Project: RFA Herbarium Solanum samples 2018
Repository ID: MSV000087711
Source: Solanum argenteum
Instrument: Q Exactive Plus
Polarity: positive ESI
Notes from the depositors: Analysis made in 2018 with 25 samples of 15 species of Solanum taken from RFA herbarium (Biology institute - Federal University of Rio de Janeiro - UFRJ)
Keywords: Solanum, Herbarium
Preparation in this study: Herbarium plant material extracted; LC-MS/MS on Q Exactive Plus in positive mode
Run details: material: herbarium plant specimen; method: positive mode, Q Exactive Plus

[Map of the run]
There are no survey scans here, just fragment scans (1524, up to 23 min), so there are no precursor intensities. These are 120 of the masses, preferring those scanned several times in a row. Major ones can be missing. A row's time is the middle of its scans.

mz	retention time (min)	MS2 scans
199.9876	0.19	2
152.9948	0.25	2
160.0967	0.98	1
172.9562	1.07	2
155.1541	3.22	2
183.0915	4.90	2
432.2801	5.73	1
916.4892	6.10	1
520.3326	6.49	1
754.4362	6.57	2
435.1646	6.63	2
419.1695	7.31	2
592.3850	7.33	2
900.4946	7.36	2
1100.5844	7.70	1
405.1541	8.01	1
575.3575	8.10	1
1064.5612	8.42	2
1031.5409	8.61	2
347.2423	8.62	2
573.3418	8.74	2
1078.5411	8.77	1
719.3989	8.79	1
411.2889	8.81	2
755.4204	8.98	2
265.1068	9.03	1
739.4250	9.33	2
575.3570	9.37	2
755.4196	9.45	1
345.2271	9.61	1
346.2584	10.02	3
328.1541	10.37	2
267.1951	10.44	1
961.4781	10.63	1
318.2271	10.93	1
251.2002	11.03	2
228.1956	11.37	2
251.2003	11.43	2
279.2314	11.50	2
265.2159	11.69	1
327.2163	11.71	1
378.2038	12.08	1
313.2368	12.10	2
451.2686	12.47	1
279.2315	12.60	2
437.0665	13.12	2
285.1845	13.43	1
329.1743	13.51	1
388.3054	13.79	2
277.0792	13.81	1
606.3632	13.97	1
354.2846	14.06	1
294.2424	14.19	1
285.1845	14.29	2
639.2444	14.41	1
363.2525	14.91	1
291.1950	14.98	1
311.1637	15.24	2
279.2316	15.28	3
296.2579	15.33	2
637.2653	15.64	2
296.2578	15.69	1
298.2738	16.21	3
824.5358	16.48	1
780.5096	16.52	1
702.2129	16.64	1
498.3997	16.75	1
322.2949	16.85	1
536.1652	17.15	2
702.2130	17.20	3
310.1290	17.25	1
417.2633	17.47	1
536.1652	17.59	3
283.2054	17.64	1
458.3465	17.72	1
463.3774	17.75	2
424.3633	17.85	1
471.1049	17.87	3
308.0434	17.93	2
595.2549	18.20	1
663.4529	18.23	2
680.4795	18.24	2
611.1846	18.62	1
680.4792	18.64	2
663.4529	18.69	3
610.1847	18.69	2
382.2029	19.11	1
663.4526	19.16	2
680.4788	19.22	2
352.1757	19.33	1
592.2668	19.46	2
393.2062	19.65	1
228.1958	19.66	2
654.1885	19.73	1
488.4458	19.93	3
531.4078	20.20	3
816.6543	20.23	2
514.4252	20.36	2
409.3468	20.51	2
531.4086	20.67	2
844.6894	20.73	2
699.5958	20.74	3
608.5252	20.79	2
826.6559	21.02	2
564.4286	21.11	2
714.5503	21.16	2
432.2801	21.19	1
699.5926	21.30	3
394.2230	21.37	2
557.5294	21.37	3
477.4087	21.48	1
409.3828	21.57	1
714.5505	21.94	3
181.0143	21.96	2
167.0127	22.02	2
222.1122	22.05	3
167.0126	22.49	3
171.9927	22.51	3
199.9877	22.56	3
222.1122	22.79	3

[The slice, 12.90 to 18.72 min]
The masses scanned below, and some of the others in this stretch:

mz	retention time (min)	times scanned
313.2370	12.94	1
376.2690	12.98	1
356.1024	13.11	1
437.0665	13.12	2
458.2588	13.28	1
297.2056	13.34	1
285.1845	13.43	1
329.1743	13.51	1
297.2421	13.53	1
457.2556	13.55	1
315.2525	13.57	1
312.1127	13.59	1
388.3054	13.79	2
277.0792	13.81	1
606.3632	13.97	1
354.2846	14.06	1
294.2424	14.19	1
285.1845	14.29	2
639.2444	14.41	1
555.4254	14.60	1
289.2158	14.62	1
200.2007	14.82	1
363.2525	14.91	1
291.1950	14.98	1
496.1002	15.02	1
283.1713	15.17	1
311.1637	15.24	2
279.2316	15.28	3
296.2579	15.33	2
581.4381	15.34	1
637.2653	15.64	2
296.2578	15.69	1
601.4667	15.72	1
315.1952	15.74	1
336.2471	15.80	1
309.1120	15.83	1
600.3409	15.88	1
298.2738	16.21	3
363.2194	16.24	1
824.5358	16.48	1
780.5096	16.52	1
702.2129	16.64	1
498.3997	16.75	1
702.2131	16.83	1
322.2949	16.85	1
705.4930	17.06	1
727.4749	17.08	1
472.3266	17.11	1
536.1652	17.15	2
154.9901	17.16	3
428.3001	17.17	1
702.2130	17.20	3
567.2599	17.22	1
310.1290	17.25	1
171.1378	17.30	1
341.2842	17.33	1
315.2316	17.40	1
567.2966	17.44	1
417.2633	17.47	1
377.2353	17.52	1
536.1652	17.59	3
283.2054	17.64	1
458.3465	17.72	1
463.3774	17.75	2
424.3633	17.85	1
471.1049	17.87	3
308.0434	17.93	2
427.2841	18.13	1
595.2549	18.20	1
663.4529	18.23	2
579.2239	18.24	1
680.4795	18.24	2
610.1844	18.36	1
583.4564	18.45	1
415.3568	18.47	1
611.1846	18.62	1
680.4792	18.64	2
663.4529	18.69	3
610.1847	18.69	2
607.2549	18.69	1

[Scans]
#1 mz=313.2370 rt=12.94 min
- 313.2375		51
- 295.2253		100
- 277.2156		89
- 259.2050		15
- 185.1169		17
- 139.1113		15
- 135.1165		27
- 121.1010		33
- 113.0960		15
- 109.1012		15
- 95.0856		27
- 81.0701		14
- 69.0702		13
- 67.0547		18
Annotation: Composition C18H33O4+; not identified further. Estimated probability 1.00.
Peak assignments:
  67.0547 = C5H7+
  69.0702 = C5H9+
  81.0701 = C6H9+
  95.0856 = C7H11+
  109.1012 = C8H13+
  113.0960 = C7H13O+
  121.1010 = C9H13+
  135.1165 = C10H15+
  139.1113 = C9H15O+
  185.1169 = C10H17O3+
  259.2050 = C18H27O+
  277.2156 = C18H29O2+
  313.2375 = C18H33O4+ (precursor)

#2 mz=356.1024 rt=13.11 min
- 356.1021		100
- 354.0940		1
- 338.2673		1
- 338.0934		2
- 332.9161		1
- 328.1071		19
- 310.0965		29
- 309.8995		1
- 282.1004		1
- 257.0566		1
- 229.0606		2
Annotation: Likely Pityriacitrin B, O=C(O)c1cc2c([nH]c3ccccc32)c(C(=O)c2c[nH]c3ccccc23)n1 (C21H13N3O3, [M+H]+). Estimated probability 0.72.
Peak assignments:
  229.0606 = C12H9N2O3+
  310.0965 = C20H12N3O+
  328.1071 = C20H14N3O2+
  356.1021 = C21H14N3O3+ (precursor)
Structure candidates for C21H13N3O3 [M+H]+, most likely first:
  Pityriacitrin B, O=C(O)c1cc2c([nH]c3ccccc32)c(C(=O)c2c[nH]c3ccccc23)n1: 0.72
  none of these: 0.28

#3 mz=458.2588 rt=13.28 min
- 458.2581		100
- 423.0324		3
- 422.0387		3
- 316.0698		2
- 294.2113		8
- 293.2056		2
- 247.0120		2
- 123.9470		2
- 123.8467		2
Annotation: Best ion formula, uncertain: C25H38NaO6+. The selected precursor is its M+1 isotope peak.

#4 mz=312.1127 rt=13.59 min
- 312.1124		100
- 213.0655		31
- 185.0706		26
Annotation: Likely formula C20H13N3O ([M+H]+, ion C20H14N3O+).

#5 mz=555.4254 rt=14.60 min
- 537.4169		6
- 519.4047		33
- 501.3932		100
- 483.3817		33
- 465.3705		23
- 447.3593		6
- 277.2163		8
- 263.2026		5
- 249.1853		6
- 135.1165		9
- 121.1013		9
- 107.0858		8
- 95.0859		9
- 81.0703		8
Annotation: Formula candidates: C33H55N4O3+ 0.52. The first would be C33H54N4O3 as [M+H]+. If C33H55N4O3+: fragment formulas: 537.4169 C33H53N4O2+, 519.4047 C33H51N4O+, 447.3593 C27H47N2O3+, 277.2163 C18H29O2+, 249.1853 C16H25O2+, 135.1165 C10H15+, 121.1013 C9H13+, 107.0858 C8H11+, 95.0859 C7H11+, 81.0703 C6H9+. Losses from the precursor: 2 H2O to 519.4047, 3 H2O to 501.3932.

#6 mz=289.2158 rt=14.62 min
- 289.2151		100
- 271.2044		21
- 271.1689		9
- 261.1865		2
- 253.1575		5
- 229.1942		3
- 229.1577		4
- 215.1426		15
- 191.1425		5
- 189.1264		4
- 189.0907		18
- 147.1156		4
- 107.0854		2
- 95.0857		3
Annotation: Composition C19H29O2+; not identified further. Estimated probability 1.00.
Peak assignments:
  95.0857 = C7H11+
  107.0854 = C8H11+
  189.0907 = C12H13O2+
  189.1264 = C13H17O+
  191.1425 = C13H19O+
  215.1426 = C15H19O+
  229.1577 = C16H21O+
  229.1942 = C17H25+
  289.2151 = C19H29O2+ (precursor)

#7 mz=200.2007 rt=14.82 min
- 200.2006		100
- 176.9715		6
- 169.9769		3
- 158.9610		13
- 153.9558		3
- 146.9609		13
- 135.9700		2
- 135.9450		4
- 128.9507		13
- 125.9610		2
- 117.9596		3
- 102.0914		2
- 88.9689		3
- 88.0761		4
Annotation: Likely formula C12H25NO ([M+H]+, ion C12H26NO+).

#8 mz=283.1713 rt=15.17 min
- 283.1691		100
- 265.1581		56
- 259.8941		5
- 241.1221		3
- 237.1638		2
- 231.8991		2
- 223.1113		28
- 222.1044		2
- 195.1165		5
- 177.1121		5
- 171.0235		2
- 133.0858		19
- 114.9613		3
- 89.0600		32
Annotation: Small ions: 89.0600 C4H9O2+. Commonly read as 89.0600 (polyethylene glycol unit), though other structures fit.

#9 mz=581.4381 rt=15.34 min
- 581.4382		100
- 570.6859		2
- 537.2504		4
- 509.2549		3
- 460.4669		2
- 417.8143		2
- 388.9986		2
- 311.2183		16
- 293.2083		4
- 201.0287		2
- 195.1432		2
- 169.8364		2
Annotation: Best ion formula, uncertain: C32H62NaO7+. Estimated probability 0.81.
Peak assignments:
  293.2083 = C16H30NaO3+
  311.2183 = C16H32NaO4+
  581.4382 = C32H62NaO7+ (precursor)

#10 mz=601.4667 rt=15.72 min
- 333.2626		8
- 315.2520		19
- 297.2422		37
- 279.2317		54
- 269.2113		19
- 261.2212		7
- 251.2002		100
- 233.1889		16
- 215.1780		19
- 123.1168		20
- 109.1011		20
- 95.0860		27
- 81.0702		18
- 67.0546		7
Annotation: Best ion formula, uncertain: C34H65O8+. Estimated probability 0.86.
Peak assignments:
  67.0546 = C5H7+
  81.0702 = C6H9+
  95.0860 = C7H11+
  109.1011 = C8H13+
  123.1168 = C9H15+
  251.2002 = C16H27O2+
  261.2212 = C18H29O+
  269.2113 = C16H29O3+
  279.2317 = C18H31O2+
  297.2422 = C18H33O3+
  315.2520 = C18H35O4+
  333.2626 = C18H37O5+

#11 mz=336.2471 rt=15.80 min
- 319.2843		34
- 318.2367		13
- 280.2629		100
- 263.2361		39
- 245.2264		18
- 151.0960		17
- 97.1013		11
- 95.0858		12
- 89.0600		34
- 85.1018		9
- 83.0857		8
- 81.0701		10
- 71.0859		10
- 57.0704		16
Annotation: Losses from the precursor: H2O to 318.2367. Small ions: 97.1013 C7H13+, 95.0858 C7H11+, 89.0600 C4H9O2+, 83.0857 C6H11+, 81.0701 C6H9+, 71.0859 C5H11+. Commonly read as 89.0600 (polyethylene glycol unit), though other structures fit.

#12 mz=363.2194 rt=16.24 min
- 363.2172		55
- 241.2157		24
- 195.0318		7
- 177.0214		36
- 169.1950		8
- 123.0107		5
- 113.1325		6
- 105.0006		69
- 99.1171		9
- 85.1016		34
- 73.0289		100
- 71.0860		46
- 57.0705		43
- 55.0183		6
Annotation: Small ions: 169.1950 C12H25+, 113.1325 C8H17+, 99.1171 C7H15+, 85.1016 C6H13+.

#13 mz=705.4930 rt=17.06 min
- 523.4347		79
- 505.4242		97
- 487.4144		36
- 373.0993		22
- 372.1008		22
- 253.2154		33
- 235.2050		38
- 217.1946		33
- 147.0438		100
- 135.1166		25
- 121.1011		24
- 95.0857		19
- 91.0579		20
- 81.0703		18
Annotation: Likely formula C41H68O9 ([M+H]+, ion C41H69O9+). Estimated probability 0.76.
Peak assignments:
  81.0703 = C6H9+
  95.0857 = C7H11+
  121.1011 = C9H13+
  135.1166 = C10H15+
  147.0438 = C9H7O2+
  217.1946 = C16H25+
  235.2050 = C16H27O+
  253.2154 = C16H29O2+
  487.4144 = C32H55O3+
  505.4242 = C32H57O4+
  523.4347 = C32H59O5+

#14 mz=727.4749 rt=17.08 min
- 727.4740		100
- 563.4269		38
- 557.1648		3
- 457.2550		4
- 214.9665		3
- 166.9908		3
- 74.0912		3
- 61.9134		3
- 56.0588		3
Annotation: Appears at about the same time as scan 13, and together they fit one molecule, C41H68O9, as [M+H]+ there and [M+Na]+ here. That would make the ion C41H68NaO9+.
Peak assignments:
  457.2550 = C25H38NaO6+
  563.4269 = C32H60NaO6+
  727.4740 = C41H68NaO9+ (precursor)

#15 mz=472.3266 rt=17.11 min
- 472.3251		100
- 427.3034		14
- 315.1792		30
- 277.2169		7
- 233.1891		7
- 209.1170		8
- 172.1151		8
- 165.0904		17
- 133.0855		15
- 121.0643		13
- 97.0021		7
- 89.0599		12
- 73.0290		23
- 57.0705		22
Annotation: Likely formula C25H42O7 ([M+NH4]+, ion C25H46NO7+). Estimated probability 0.78. Likely class: Benzene and substituted derivatives.
Peak assignments:
  57.0705 = C4H9+
  73.0290 = C3H5O2+
  121.0643 = C8H9O+
  165.0904 = C10H13O2+
  209.1170 = C12H17O3+
  233.1891 = C16H25O+
  277.2169 = C18H29O2+
  315.1792 = C16H27O6+
  472.3251 = C25H46NO7+ (precursor)
Structure candidates for C25H42O7 [M+NH4]+, most likely first:
  CC(C)(C)CC(C)(C)c1ccc(OCCOCCOCCOCCOCCOC=O)cc1 (in silico): 0.17
  none of these: 0.83

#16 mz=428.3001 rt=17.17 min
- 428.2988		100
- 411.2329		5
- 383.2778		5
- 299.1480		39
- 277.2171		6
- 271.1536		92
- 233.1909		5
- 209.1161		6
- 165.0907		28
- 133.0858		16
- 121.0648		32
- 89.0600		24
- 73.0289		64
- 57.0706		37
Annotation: Likely formula C23H38O6 ([M+NH4]+, ion C23H42NO6+). Estimated probability 0.90. Likely class: Benzene and substituted derivatives.
Peak assignments:
  57.0706 = C4H9+
  73.0289 = C3H5O2+
  121.0648 = C8H9O+
  165.0907 = C10H13O2+
  233.1909 = C16H25O+
  271.1536 = C14H23O5+
  277.2171 = C18H29O2+
  299.1480 = C15H23O6+
  428.2988 = C23H42NO6+ (precursor)
Structure candidates for C23H38O6 [M+NH4]+, most likely first:
  CC(C)(C)CC(C)(C)c1ccc(OCCOCCOCCOCCOC=O)cc1 (in silico): 0.19
  none of these: 0.81

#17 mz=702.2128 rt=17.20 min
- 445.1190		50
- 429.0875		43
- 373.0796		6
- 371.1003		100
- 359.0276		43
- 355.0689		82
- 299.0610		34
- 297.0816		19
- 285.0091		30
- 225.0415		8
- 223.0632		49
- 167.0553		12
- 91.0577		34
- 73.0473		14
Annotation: Likely siloxane background ion. Estimated probability 0.95.

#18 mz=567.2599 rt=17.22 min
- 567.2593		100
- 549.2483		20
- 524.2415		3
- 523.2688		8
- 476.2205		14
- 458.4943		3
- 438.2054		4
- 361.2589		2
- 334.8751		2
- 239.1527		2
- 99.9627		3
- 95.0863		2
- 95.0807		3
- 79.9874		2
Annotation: Likely formula C33H34N4O5 ([M+H]+, ion C33H35N4O5+). Estimated probability 0.85. Likely class: Tetrapyrroles and derivatives.
Peak assignments:
  95.0863 = C7H11+
  438.2054 = C29H28NO3+
  523.2688 = C32H35N4O3+
  549.2483 = C33H33N4O4+
  567.2593 = C33H35N4O5+ (precursor)

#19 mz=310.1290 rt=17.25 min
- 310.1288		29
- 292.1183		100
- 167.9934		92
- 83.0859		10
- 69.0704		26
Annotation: Likely formula C16H23NOS2 ([M+H]+, ion C16H24NOS2+). Estimated probability 0.78. Likely class: Benzothiazoles.
Peak assignments:
  69.0704 = C5H9+
  83.0859 = C6H11+
  167.9934 = C7H6NS2+
  292.1183 = C16H22NS2+
  310.1288 = C16H24NOS2+ (precursor)

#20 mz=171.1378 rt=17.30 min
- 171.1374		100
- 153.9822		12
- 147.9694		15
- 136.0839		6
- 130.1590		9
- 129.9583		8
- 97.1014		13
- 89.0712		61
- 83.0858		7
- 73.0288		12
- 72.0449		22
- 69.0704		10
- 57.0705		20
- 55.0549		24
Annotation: Best ion formula, uncertain: C10H19O2+.

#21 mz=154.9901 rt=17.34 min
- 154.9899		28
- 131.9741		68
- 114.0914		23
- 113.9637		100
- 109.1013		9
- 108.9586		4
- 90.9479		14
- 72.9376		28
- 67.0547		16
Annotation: Likely inorganic or metal-containing ion. Estimated probability 0.80.

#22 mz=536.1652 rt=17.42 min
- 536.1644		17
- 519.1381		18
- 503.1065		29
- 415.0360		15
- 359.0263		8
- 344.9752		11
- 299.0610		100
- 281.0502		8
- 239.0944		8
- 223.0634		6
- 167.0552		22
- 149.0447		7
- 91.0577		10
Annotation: Likely siloxane background ion. Estimated probability 0.95.

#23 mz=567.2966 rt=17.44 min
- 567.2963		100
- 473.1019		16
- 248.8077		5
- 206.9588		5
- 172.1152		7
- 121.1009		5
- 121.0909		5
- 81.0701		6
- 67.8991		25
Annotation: Small ions: 121.1009 C9H13+, 81.0701 C6H9+.

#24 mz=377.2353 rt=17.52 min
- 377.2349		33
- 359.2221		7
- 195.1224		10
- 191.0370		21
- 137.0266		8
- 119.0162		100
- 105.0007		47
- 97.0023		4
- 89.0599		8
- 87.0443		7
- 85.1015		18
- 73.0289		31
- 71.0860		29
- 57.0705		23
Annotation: Likely formula C19H36O5S ([M+H]+, ion C19H37O5S+). Estimated probability 0.87. Likely class: Carboxylic acids and derivatives.
Peak assignments:
  57.0705 = C4H9+
  71.0860 = C5H11+
  73.0289 = C3H5O2+
  85.1015 = C6H13+
  87.0443 = C4H7O2+
  105.0007 = C3H5O2S+
  119.0162 = C4H7O2S+
  137.0266 = C4H9O3S+
  191.0370 = C7H11O4S+
  195.1224 = C8H19O5+
  377.2349 = C19H37O5S+ (precursor)

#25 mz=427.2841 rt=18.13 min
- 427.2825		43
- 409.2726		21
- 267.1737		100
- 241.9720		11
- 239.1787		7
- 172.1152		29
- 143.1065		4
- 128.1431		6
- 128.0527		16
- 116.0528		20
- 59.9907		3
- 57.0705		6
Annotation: Best ion formula, uncertain: C27H39O4+. Estimated probability 0.79.
Peak assignments:
  57.0705 = C4H9+
  239.1787 = C18H23+
  267.1737 = C19H23O+
  409.2726 = C27H37O3+
  427.2825 = C27H39O4+ (precursor)

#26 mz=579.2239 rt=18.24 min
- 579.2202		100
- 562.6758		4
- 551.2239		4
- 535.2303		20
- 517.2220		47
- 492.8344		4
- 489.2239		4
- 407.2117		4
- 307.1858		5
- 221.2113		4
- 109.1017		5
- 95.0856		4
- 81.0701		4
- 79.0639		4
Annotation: Small ions: 95.0856 C7H11+, 81.0701 C6H9+.

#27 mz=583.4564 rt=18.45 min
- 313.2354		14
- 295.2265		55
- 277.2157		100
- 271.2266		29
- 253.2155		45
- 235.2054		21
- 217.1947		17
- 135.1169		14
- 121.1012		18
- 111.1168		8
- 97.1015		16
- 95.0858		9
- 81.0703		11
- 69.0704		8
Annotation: Best formula C34H62O7 as [M+H]+; not identified further.
Peak assignments:
  69.0704 = C5H9+
  81.0703 = C6H9+
  95.0858 = C7H11+
  97.1015 = C7H13+
  111.1168 = C8H15+
  121.1012 = C9H13+
  135.1169 = C10H15+
  217.1947 = C16H25+
  235.2054 = C16H27O+
  253.2155 = C16H29O2+
  271.2266 = C16H31O3+
  277.2157 = C18H29O2+
  295.2265 = C18H31O3+

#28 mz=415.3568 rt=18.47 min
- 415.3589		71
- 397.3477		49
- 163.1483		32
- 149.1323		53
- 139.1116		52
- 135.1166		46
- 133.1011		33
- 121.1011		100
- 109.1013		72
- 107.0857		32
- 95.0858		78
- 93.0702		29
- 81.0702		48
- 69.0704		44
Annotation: Composition C28H47O2+; not identified further. Estimated probability 1.00.
Peak assignments:
  69.0704 = C5H9+
  81.0702 = C6H9+
  93.0702 = C7H9+
  95.0858 = C7H11+
  107.0857 = C8H11+
  109.1013 = C8H13+
  121.1011 = C9H13+
  133.1011 = C10H13+
  135.1166 = C10H15+
  139.1116 = C9H15O+
  149.1323 = C11H17+
  163.1483 = C12H19+
  415.3589 = C28H47O2+ (precursor)

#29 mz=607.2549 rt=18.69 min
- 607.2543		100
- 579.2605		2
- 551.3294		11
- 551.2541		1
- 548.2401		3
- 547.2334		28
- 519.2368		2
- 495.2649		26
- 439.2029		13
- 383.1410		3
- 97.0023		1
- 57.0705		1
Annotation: Likely formula C35H34N4O6 ([M+H]+, ion C35H35N4O6+). Estimated probability 0.90. Likely class: Tetrapyrroles and derivatives.
Peak assignments:
  57.0705 = C4H9+
  383.1410 = C27H17N3+•
  439.2029 = C31H25N3+•
  495.2649 = C32H35N2O3+
  547.2334 = C33H31N4O4+
  579.2605 = C34H35N4O5+
  607.2543 = C35H35N4O6+ (precursor)

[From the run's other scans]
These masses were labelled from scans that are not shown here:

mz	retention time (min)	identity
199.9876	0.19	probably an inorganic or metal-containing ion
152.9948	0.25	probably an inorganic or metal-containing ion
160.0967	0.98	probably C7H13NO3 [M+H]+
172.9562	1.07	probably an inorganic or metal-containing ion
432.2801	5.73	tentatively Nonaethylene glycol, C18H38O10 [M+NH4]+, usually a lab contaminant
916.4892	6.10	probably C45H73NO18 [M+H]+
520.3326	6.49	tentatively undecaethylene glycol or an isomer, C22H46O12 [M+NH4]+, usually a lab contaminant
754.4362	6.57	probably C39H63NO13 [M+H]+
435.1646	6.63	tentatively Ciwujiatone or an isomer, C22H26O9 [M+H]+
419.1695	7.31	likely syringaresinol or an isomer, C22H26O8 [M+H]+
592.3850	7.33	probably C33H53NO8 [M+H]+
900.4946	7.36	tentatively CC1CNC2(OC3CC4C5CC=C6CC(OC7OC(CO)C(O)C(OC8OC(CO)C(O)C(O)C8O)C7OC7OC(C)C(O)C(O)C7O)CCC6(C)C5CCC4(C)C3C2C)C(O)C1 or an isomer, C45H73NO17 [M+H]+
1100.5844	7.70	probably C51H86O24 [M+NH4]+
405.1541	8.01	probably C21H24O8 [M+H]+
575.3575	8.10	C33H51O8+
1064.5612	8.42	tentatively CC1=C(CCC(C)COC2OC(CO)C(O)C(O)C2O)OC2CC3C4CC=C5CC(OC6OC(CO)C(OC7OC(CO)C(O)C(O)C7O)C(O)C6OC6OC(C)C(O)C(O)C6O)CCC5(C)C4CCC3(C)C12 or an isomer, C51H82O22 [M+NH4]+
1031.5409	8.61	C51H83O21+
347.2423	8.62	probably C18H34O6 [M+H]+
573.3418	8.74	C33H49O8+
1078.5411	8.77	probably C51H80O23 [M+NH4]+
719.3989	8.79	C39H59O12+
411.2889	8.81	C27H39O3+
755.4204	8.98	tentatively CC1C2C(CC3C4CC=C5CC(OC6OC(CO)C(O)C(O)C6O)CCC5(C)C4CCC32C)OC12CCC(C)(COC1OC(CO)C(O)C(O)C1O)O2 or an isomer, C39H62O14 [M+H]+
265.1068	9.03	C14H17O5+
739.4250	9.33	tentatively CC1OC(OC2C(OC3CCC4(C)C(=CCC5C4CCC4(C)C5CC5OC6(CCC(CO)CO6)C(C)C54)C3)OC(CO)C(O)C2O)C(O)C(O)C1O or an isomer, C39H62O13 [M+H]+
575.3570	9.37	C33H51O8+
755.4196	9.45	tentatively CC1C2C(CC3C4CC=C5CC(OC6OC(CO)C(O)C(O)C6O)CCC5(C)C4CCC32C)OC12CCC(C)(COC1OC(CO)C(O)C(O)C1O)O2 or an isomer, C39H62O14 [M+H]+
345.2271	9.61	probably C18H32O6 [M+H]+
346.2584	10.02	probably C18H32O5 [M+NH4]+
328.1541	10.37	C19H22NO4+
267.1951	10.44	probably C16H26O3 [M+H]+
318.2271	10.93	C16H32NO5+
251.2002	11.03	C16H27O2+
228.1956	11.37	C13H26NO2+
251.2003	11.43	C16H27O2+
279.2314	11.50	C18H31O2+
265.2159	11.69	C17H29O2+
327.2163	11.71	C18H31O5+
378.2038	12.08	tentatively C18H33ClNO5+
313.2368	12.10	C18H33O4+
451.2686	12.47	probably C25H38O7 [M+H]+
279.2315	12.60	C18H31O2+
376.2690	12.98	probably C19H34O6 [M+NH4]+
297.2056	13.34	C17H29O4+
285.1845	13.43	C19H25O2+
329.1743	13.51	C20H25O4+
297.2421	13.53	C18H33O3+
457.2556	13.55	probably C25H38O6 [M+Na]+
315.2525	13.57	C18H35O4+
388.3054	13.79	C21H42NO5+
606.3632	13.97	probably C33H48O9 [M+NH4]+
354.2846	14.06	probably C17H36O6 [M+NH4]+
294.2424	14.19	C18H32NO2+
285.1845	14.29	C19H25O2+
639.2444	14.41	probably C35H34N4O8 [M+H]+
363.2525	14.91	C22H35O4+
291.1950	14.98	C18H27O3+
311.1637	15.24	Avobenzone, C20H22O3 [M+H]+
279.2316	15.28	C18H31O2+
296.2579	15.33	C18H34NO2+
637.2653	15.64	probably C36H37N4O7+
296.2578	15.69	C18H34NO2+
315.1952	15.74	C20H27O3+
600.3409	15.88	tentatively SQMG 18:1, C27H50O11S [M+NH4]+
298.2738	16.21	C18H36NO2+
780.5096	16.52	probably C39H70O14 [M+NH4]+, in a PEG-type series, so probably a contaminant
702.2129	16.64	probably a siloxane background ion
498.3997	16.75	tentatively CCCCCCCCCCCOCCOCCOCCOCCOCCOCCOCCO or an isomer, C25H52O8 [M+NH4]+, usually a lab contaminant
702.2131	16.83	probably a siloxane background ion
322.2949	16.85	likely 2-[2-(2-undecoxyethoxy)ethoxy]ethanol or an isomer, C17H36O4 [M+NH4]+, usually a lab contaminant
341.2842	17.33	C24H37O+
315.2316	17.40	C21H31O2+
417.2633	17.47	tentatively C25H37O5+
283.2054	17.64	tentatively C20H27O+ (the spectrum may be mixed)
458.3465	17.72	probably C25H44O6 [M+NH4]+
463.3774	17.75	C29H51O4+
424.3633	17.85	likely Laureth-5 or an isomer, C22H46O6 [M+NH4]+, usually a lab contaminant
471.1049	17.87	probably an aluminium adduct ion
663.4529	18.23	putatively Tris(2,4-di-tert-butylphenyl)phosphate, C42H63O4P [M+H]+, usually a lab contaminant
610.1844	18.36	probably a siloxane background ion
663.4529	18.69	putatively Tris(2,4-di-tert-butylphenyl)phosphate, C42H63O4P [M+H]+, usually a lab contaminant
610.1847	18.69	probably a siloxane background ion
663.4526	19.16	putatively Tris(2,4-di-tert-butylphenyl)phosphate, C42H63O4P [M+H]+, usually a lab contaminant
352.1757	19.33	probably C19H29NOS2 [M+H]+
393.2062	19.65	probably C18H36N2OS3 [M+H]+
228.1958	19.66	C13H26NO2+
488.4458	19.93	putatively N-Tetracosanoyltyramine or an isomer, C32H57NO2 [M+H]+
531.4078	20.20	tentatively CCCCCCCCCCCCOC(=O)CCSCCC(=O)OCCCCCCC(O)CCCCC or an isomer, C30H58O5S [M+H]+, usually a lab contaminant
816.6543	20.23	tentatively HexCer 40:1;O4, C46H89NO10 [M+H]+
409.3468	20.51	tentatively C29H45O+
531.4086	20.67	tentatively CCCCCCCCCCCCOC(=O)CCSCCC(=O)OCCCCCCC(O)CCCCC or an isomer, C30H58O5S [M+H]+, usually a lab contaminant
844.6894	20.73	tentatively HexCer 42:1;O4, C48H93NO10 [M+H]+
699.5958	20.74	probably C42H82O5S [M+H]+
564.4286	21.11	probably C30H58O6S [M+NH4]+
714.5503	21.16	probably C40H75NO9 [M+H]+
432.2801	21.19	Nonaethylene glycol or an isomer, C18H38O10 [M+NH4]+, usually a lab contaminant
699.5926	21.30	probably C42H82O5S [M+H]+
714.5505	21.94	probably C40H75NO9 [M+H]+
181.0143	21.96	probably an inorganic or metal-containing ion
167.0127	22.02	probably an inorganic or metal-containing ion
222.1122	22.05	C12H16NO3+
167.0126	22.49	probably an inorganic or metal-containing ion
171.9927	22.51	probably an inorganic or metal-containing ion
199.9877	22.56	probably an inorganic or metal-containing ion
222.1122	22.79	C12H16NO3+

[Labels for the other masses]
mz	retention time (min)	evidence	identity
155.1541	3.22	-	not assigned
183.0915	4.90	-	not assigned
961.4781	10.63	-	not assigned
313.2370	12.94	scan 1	C18H33O4+
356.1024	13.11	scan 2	likely Pityriacitrin B, C21H13N3O3 [M+H]+
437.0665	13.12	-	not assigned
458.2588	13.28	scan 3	perhaps an isotope peak of C25H38NaO6+
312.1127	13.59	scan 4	probably C20H13N3O [M+H]+
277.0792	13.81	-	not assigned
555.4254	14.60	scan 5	not assigned
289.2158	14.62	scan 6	C19H29O2+
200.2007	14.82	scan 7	probably C12H25NO [M+H]+
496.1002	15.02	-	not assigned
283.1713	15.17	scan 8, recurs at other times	not assigned (perhaps background, or a peak's tail)
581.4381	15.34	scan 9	tentatively C32H62NaO7+
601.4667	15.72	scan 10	tentatively C34H65O8+
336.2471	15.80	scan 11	not assigned
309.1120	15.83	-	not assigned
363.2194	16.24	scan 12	not assigned
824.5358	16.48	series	likely an ethoxylated polymer, one of a series 44.026 Da apart in neutral mass
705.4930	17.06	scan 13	probably C41H68O9 [M+H]+
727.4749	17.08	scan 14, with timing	probably [M+Na]+ of the molecule that gives 705.4930 (C41H68O9)
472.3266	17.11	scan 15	probably C25H42O7 [M+NH4]+, in a PEG-type series, so probably a contaminant
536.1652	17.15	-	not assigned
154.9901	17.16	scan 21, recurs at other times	probably an inorganic or metal-containing ion (perhaps background, or a peak's tail)
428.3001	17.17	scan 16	probably C23H38O6 [M+NH4]+, in a PEG-type series, so probably a contaminant
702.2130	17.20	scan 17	probably a siloxane background ion
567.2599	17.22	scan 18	probably C33H34N4O5 [M+H]+
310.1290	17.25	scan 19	probably C16H23NOS2 [M+H]+
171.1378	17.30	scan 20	tentatively C10H19O2+
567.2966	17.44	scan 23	not assigned
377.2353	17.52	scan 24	probably C19H36O5S [M+H]+
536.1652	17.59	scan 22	probably a siloxane background ion
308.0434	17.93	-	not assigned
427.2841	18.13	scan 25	tentatively C27H39O4+
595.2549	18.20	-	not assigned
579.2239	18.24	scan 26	not assigned
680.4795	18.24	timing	probably [M+NH4]+ of the molecule that gives 663.4529 (putatively Tris(2,4-di-tert-butylphenyl)phosphate), usually a lab contaminant
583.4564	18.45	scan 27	probably C34H62O7 [M+H]+
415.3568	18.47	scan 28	C28H47O2+
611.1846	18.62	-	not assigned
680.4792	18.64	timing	probably [M+NH4]+ of the molecule that gives 663.4529 (putatively Tris(2,4-di-tert-butylphenyl)phosphate), usually a lab contaminant
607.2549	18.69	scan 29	probably C35H34N4O6 [M+H]+
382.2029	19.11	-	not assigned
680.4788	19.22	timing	probably [M+NH4]+ of the molecule that gives 663.4526 (putatively Tris(2,4-di-tert-butylphenyl)phosphate), usually a lab contaminant
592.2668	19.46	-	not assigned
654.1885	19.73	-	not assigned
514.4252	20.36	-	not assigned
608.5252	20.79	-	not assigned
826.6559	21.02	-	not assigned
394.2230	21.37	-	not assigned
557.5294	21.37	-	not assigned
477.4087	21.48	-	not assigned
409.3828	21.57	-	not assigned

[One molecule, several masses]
- At 17.06 min, 2 masses probably come from one molecule, C41H68O9: 705.4930 [M+H]+ and 727.4749 [M+Na]+.
- At 18.23 min, 2 masses probably come from one molecule, putatively Tris(2,4-di-tert-butylphenyl)phosphate (C42H63O4P), usually a lab contaminant: 663.4529 [M+H]+ and 680.4795 [M+NH4]+.
- At 18.69 min, 2 masses probably come from one molecule, putatively Tris(2,4-di-tert-butylphenyl)phosphate (C42H63O4P), usually a lab contaminant: 663.4529 [M+H]+ and 680.4792 [M+NH4]+.
- At 19.16 min, 2 masses probably come from one molecule, putatively Tris(2,4-di-tert-butylphenyl)phosphate (C42H63O4P), usually a lab contaminant: 663.4526 [M+H]+ and 680.4788 [M+NH4]+.